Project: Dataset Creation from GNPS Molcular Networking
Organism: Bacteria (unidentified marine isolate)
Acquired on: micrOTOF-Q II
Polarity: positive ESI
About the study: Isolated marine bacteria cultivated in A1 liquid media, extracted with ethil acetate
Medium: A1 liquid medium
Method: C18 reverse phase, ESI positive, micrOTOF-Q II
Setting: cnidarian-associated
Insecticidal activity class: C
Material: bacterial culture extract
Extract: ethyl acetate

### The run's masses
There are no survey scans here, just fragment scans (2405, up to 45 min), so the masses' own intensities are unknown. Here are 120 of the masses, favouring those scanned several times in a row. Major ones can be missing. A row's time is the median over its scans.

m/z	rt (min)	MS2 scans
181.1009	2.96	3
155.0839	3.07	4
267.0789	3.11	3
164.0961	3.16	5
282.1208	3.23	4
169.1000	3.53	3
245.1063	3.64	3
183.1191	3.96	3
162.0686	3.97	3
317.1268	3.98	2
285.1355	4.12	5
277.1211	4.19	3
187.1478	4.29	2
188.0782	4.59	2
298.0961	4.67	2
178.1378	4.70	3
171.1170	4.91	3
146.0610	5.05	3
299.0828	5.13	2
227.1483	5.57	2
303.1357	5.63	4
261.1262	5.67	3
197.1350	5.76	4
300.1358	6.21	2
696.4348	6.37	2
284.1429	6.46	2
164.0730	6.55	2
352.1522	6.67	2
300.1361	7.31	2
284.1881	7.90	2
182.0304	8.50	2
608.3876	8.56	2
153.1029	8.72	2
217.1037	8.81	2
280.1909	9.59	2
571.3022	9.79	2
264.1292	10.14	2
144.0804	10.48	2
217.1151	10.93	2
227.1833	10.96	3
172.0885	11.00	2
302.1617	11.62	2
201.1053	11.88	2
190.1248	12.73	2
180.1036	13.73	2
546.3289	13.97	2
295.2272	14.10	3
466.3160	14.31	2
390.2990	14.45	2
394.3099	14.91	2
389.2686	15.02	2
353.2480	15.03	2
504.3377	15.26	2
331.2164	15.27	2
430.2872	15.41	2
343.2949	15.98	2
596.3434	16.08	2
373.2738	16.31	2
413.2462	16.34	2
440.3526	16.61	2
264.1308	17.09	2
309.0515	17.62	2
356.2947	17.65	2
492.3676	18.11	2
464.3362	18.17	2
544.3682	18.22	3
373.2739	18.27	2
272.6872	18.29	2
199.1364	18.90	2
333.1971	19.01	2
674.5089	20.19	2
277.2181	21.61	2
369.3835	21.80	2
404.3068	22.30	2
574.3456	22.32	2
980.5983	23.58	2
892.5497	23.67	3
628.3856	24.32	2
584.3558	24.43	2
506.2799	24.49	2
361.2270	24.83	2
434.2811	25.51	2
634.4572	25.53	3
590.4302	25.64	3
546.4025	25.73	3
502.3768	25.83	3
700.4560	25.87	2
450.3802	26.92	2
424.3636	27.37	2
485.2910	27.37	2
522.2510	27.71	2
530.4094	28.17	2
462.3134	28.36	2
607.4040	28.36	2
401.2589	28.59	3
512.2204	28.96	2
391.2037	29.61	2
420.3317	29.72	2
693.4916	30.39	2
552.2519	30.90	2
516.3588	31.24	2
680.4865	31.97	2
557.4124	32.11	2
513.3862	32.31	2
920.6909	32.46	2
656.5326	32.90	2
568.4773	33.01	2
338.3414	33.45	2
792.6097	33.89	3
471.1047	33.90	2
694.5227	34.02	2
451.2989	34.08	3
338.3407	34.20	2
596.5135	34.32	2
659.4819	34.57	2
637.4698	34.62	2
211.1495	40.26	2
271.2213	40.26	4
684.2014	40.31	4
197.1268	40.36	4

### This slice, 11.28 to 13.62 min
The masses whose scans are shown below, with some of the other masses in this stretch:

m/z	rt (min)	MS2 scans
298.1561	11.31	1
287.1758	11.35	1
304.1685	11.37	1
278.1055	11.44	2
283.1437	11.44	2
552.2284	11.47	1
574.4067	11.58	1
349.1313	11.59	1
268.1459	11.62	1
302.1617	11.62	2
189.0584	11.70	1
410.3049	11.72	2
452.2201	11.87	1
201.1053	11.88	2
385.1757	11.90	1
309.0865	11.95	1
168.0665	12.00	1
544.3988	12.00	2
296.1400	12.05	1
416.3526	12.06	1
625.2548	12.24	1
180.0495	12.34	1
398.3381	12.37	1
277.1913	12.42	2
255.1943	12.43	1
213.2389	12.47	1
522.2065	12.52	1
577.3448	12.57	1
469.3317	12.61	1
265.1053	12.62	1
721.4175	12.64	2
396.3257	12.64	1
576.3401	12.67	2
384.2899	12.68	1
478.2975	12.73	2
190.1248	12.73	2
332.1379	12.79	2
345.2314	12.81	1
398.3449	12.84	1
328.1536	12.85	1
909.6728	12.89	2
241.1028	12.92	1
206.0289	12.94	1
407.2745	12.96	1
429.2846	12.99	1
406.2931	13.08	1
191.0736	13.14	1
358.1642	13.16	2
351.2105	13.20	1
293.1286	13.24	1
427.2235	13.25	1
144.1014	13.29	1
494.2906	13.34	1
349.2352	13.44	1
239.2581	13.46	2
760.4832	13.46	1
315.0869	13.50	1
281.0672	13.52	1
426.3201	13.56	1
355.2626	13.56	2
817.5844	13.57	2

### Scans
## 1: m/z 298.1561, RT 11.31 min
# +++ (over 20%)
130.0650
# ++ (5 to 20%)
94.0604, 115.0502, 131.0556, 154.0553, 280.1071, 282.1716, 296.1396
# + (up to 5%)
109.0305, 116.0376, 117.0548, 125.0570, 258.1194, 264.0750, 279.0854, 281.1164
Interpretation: Assigned ions: 258.1194 C14H16N3O2+, 130.0650 C9H8N+, 115.0502 C4H7N2O2+. Best ion formula, uncertain: C17H20N3O2+.

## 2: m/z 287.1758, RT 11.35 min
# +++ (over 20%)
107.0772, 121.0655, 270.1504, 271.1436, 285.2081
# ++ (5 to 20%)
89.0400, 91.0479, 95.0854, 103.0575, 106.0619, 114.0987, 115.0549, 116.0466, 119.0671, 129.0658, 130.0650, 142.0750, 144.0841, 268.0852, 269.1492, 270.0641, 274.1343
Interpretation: Assigned ions: 271.1436 C16H19N2O2+, 270.1504 C17H20NO2+, 121.0655 C8H9O+, 115.0549 C9H7+. Best ion formula, uncertain: C17H23N2O2+.

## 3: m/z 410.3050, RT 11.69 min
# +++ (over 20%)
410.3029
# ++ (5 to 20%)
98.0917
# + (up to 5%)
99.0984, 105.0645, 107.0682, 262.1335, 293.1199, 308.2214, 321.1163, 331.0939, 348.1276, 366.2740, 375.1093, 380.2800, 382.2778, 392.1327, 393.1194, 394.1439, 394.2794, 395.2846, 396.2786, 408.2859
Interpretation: The ion is C27H40NO2+. A better scan would help confirm this.

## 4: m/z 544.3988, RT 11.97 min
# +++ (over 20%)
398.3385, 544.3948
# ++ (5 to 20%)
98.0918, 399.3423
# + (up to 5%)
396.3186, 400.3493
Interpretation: Losses from the precursor: C6H10O4 to 398.3385. Best ion formula, uncertain: C33H54NO5+.
Possible structures for C33H53NO5 [M+H]+ (probability): 11% CC1CCC2C(C)C3CCC4C(CC5C4CC(O)C4CC(OC(=O)CCCCC(=O)O)CCC45C)C3CN2C1 (in silico); 3% CC1CCC2C(C)C3C(CC4C5CC=C6CC(OC7OC(C)C(O)C(O)C7O)CCC6(C)C5CCC43C)N2C1 (in silico); 86% other

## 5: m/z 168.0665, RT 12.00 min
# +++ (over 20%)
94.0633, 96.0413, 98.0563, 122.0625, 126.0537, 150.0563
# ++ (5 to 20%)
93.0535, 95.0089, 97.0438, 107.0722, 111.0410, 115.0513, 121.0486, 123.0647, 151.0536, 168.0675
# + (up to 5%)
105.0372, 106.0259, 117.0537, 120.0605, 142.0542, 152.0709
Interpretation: Losses from the precursor: H2O to 150.0563, C2H2O to 126.0537. Assigned product ions: 126.0537 C6H8NO2+, 94.0633 C6H8N+. Best ion formula, uncertain: C8H10NO3+.

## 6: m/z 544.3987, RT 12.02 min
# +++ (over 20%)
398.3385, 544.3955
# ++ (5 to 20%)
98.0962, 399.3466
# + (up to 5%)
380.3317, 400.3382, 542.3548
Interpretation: Losses from the precursor: C6H10O4 to 398.3385. Assigned ions: 399.3466 C24H47O4+, 398.3385 C27H44NO+, 98.0962 C6H12N+. Best ion formula, uncertain: C33H54NO5+. Likely class: Steroids and steroid derivatives.
Possible structures for C33H53NO5 [M+H]+ (probability): 11% CC1CCC2C(C)C3CCC4C(CC5C4CC(O)C4CC(OC(=O)CCCCC(=O)O)CCC45C)C3CN2C1 (in silico); 3% CC1CCC2C(C)C3C(CC4C5CC=C6CC(OC7OC(C)C(O)C(O)C7O)CCC6(C)C5CCC43C)N2C1 (in silico); 86% other

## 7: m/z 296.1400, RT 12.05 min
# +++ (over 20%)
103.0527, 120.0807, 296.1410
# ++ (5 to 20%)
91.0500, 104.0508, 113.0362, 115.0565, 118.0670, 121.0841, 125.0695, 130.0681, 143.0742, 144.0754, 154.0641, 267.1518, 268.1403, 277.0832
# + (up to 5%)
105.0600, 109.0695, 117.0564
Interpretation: Fragment formulas: 144.0754 C5H10N3O2+, 120.0807 C8H10N+, 103.0527 C8H7+. Best ion formula, uncertain: C17H18N3O2+.

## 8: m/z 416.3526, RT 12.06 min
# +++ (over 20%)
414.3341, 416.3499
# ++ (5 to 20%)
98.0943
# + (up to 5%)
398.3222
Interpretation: Likely formula C27H45NO2 ([M+H]+, ion C27H46NO2+).

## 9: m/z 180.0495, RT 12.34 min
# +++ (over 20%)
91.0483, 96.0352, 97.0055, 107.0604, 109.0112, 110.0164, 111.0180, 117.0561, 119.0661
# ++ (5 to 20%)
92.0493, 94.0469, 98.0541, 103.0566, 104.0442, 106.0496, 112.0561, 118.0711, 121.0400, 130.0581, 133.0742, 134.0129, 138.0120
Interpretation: Best ion formula, uncertain: C9H10NOS+. A better scan would help confirm this. Some main peaks are unassigned, so the spectrum may be mixed.

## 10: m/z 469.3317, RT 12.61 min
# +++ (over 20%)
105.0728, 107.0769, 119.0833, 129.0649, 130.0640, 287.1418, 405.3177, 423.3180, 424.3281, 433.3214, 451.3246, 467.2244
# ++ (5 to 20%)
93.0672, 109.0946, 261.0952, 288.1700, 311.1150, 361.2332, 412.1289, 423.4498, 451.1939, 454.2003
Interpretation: Fragment formulas: 405.3177 C29H41O+, 361.2332 C22H33O4+, 119.0833 C9H11+. Best ion formula, uncertain: C30H45O4+. Some main peaks are unassigned, so the spectrum may be mixed.

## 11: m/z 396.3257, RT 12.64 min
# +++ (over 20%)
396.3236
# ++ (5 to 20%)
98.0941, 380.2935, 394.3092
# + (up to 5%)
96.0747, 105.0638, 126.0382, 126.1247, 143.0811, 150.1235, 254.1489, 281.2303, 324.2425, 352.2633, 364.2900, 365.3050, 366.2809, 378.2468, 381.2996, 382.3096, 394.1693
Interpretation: Peaks explained: 380.2935 C26H38NO+, 98.0941 C6H12N+. Likely formula C27H41NO ([M+H]+, ion C27H42NO+).
Possible structures for C27H41NO [M+H]+ (probability): 6% CC1CCC2C(C)C3=C(CN2C1)C1CC2C(CC=C4CC(O)CCC42C)C1CC3 (in silico); 4% CC1CCC2C(C)C3=C(CC4C5CCC6CC(=O)CCC6(C)C5CCC34C)N2C1; 90% other

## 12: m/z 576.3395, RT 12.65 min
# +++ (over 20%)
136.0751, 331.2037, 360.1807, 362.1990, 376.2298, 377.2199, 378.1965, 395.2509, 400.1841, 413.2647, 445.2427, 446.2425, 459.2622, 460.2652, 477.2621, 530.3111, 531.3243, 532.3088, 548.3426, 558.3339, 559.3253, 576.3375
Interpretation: Losses from the precursor: CO to 548.3426. Assigned product ions: 548.3426 C28H46N5O6+, 532.3088 C27H42N5O6+, 477.2621 C25H37N2O7+, 459.2622 C24H35N4O5+, 362.1990 C14H28N5O6+, 360.1807 C20H26NO5+. Best ion formula, uncertain: C29H46N5O7+.

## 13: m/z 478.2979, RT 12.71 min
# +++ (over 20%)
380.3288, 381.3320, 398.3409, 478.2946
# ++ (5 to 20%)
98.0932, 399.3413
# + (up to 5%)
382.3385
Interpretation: Losses from the precursor: SO3 to 398.3409. Best ion formula, uncertain: C27H44NO4S+.

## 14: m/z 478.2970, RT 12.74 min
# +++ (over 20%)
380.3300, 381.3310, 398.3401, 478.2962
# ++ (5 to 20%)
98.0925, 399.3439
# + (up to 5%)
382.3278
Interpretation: Losses from the precursor: SO3 to 398.3401. Fragments: 398.3401 C27H44NO+, 380.3300 C27H42N+. Best ion formula, uncertain: C27H44NO4S+.

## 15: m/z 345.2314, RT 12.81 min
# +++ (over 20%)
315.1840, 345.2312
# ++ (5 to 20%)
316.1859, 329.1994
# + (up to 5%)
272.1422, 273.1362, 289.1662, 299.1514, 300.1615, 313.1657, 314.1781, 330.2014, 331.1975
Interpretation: Fragment formulas: 329.1994 C23H25N2+, 315.1840 C22H23N2+, 273.1362 C19H17N2+, 272.1422 C20H18N+. Best ion formula, uncertain: C24H29N2+.
Possible structures for C24H28N2 [M+H]+ (probability): 6% CC1=CC(C)(C)Nc2ccc(-c3ccc4c(c3)C(C)=CC(C)(C)N4)cc21; 4% 2-tert-butyl-6-[3-(6-tert-butyl-2-pyridinyl)phenyl]pyridine, CC(C)(C)c1cccc(-c2cccc(-c3cccc(C(C)(C)C)n3)c2)n1; 90% other

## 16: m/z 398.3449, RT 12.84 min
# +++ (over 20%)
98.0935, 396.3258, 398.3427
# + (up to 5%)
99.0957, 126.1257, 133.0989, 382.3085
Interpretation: Assigned product ions: 382.3085 C26H40NO+, 133.0989 C10H13+, 126.1257 C8H16N+. The ion is C27H44NO+.

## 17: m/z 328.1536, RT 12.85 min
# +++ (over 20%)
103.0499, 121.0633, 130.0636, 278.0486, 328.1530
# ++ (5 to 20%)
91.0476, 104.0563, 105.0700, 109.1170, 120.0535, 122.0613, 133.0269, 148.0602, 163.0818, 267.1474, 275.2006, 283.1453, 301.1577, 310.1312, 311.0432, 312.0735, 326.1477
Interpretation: Fragment formulas: 130.0636 C9H8N+, 121.0633 C8H9O+. Best ion formula, uncertain: C19H22NO4+.

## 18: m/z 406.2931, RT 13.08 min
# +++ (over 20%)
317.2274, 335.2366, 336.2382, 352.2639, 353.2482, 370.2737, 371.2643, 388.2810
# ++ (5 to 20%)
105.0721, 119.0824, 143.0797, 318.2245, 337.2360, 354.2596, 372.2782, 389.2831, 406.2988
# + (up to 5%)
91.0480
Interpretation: Losses from the precursor: H2O to 388.2810. Assigned product ions: 370.2737 C24H36NO2+, 353.2482 C24H33O2+, 352.2639 C24H34NO+, 335.2366 C24H31O+. Best ion formula, uncertain: C24H40NO4+.
Possible structures for C24H39NO4 [M+H]+ (probability): 18% CC(CCC(N)=O)C1CCC2C3C(=O)CC4CC(O)CCC4(C)C3CC(O)C12C (in silico); 82% other

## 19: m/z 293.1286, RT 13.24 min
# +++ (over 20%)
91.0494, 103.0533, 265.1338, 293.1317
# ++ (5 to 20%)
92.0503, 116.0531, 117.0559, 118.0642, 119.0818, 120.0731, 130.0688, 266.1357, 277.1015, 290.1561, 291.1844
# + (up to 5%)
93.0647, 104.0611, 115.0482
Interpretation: Losses from the precursor: CO to 265.1338. Assigned ions: 265.1338 C17H17N2O+, 103.0533 C8H7+, 91.0494 C2H7N2O2+. Likely formula C18H16N2O2 ([M+H]+, ion C18H17N2O2+).

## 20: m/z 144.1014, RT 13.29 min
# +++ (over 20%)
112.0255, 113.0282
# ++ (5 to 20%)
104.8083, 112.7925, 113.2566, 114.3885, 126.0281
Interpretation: The ion is C7H14NO2+. Some main peaks are unassigned, so the spectrum may be mixed.

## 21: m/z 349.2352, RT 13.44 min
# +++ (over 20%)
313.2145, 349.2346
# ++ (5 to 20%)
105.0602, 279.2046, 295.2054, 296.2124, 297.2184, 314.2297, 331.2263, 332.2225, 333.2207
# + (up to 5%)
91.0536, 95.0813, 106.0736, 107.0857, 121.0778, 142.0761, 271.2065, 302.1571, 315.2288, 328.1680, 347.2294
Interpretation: Losses from the precursor: 2 H2O to 313.2145. Assigned ions: 331.2263 C21H31O3+, 313.2145 C21H29O2+, 295.2054 C21H27O+, 271.2065 C19H27O+, 107.0857 C8H11+, 91.0536 C7H7+. Best ion formula, uncertain: C21H33O4+.

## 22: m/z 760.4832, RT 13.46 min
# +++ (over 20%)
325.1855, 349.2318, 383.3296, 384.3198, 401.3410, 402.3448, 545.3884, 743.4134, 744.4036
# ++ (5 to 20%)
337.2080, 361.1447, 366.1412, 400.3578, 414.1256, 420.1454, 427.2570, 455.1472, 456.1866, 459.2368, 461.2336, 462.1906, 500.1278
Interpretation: Peaks explained: 462.1906 C20H32NO11+, 459.2368 C19H39O12+, 401.3410 C27H45O2+, 383.3296 C27H43O+, 349.2318 C21H33O4+, 325.1855 C14H29O8+. Best ion formula, uncertain: C39H70NO13+.

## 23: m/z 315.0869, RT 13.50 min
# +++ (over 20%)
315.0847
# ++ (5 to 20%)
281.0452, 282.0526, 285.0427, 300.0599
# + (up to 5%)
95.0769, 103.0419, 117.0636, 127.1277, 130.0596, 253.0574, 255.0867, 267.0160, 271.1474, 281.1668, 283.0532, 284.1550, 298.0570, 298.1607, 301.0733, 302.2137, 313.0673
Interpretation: Likely formula C17H14O6 ([M+H]+, ion C17H15O6+).
Possible structures for C17H14O6 [M+H]+ (probability): 10% Flavone + 2O + 2MeO, COc1c(-c2ccccc2)oc2c(OC)c(O)cc(O)c2c1=O; 90% other

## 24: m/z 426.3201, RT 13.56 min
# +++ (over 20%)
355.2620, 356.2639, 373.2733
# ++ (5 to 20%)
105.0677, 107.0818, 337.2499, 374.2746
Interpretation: Assigned ions: 373.2733 C24H37O3+, 355.2620 C24H35O2+, 337.2499 C24H33O+, 105.0677 C8H9+. [M+NH4]+ of C24H40O5: cholic acid, CC(CCC(=O)O)C1CCC2C3C(O)CC4CC(O)CCC4(C)C3CC(O)C12C, or an isomer much like it.
Possible structures for C24H40O5 [M+NH4]+ (probability): 44% cholic acid, CC(CCC(=O)O)C1CCC2C3C(O)CC4CC(O)CCC4(C)C3CC(O)C12C; 10% Muricholic acid, CC(CCC(=O)O)C1CCC2C3C(O)C(O)C4CC(O)CCC4(C)C3CCC12C; 7% CC(CCC(=O)O)C1C(O)CC2C3C(O)CC4CCCCC4(C)C3CC(O)C21C; 5% CC(CCC(=O)O)C1CC(O)C2C3CCC4CC(O)CCC4(C)C3C(O)CC12C; 4% 1,3,12-Trihydroxycholan-24-oic acid, CC(CCC(=O)O)C1CCC2C3CCC4CC(O)CC(O)C4(C)C3CC(O)C12C; 30% other

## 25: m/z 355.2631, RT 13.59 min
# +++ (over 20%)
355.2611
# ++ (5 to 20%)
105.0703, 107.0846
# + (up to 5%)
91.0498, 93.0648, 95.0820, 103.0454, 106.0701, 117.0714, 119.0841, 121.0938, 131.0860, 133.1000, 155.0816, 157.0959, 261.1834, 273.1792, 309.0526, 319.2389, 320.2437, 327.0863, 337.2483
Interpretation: Losses from the precursor: H2O to 337.2483, 2 H2O to 319.2389. Fragment formulas: 133.1000 C10H13+, 119.0841 C9H11+, 107.0846 C8H11+, 105.0703 C8H9+. Best ion formula, uncertain: C24H35O2+.

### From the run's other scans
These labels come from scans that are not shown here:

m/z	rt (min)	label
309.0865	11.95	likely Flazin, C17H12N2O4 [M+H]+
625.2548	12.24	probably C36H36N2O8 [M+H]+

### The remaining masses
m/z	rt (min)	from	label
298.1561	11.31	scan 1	tentatively C17H20N3O2+
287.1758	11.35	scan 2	tentatively C17H23N2O2+
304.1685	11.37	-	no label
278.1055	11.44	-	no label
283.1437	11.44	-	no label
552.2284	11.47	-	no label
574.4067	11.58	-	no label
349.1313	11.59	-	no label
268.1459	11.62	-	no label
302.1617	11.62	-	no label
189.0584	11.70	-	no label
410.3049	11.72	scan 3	probably C27H40NO2+
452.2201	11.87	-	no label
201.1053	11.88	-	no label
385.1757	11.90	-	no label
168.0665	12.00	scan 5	tentatively C8H10NO3+
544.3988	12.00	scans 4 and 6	tentatively C33H54NO5+
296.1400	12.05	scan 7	tentatively C17H18N3O2+
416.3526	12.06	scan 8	probably C27H45NO2 [M+H]+
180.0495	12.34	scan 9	tentatively C9H10NOS+ (the spectrum may be mixed)
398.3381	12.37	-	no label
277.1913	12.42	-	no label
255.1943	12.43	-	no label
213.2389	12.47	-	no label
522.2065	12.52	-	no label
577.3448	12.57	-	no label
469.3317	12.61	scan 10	tentatively C30H45O4+ (the spectrum may be mixed)
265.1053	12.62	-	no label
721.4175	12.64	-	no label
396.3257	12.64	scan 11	probably C27H41NO [M+H]+
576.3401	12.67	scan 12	tentatively C29H46N5O7+
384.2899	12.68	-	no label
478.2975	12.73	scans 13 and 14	tentatively C27H44NO4S+
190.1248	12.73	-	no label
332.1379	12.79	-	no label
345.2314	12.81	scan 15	tentatively C24H29N2+
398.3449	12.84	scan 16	probably C27H44NO+
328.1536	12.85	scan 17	tentatively C19H22NO4+
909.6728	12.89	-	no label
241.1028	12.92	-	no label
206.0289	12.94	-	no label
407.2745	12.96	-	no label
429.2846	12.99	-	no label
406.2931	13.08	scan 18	tentatively C24H40NO4+
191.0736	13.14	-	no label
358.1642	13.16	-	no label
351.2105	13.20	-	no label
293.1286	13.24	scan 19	probably C18H16N2O2 [M+H]+
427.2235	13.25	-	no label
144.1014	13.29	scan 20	probably C7H14NO2+ (the spectrum may be mixed)
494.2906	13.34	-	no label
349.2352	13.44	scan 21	tentatively C21H33O4+
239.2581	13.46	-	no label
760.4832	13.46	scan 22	tentatively C39H70NO13+
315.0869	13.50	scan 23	probably C17H14O6 [M+H]+
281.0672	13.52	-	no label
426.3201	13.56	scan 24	cholic acid or an isomer, C24H40O5 [M+NH4]+
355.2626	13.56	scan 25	tentatively C24H35O2+
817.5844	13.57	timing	probably [2M+H]+ of the molecule that gives 426.3201 (cholic acid or an isomer)

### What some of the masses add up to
- At 13.56 min, 2 masses probably come from one molecule, cholic acid or an isomer (C24H40O5): 426.3201 [M+NH4]+ and 817.5844 [2M+H]+.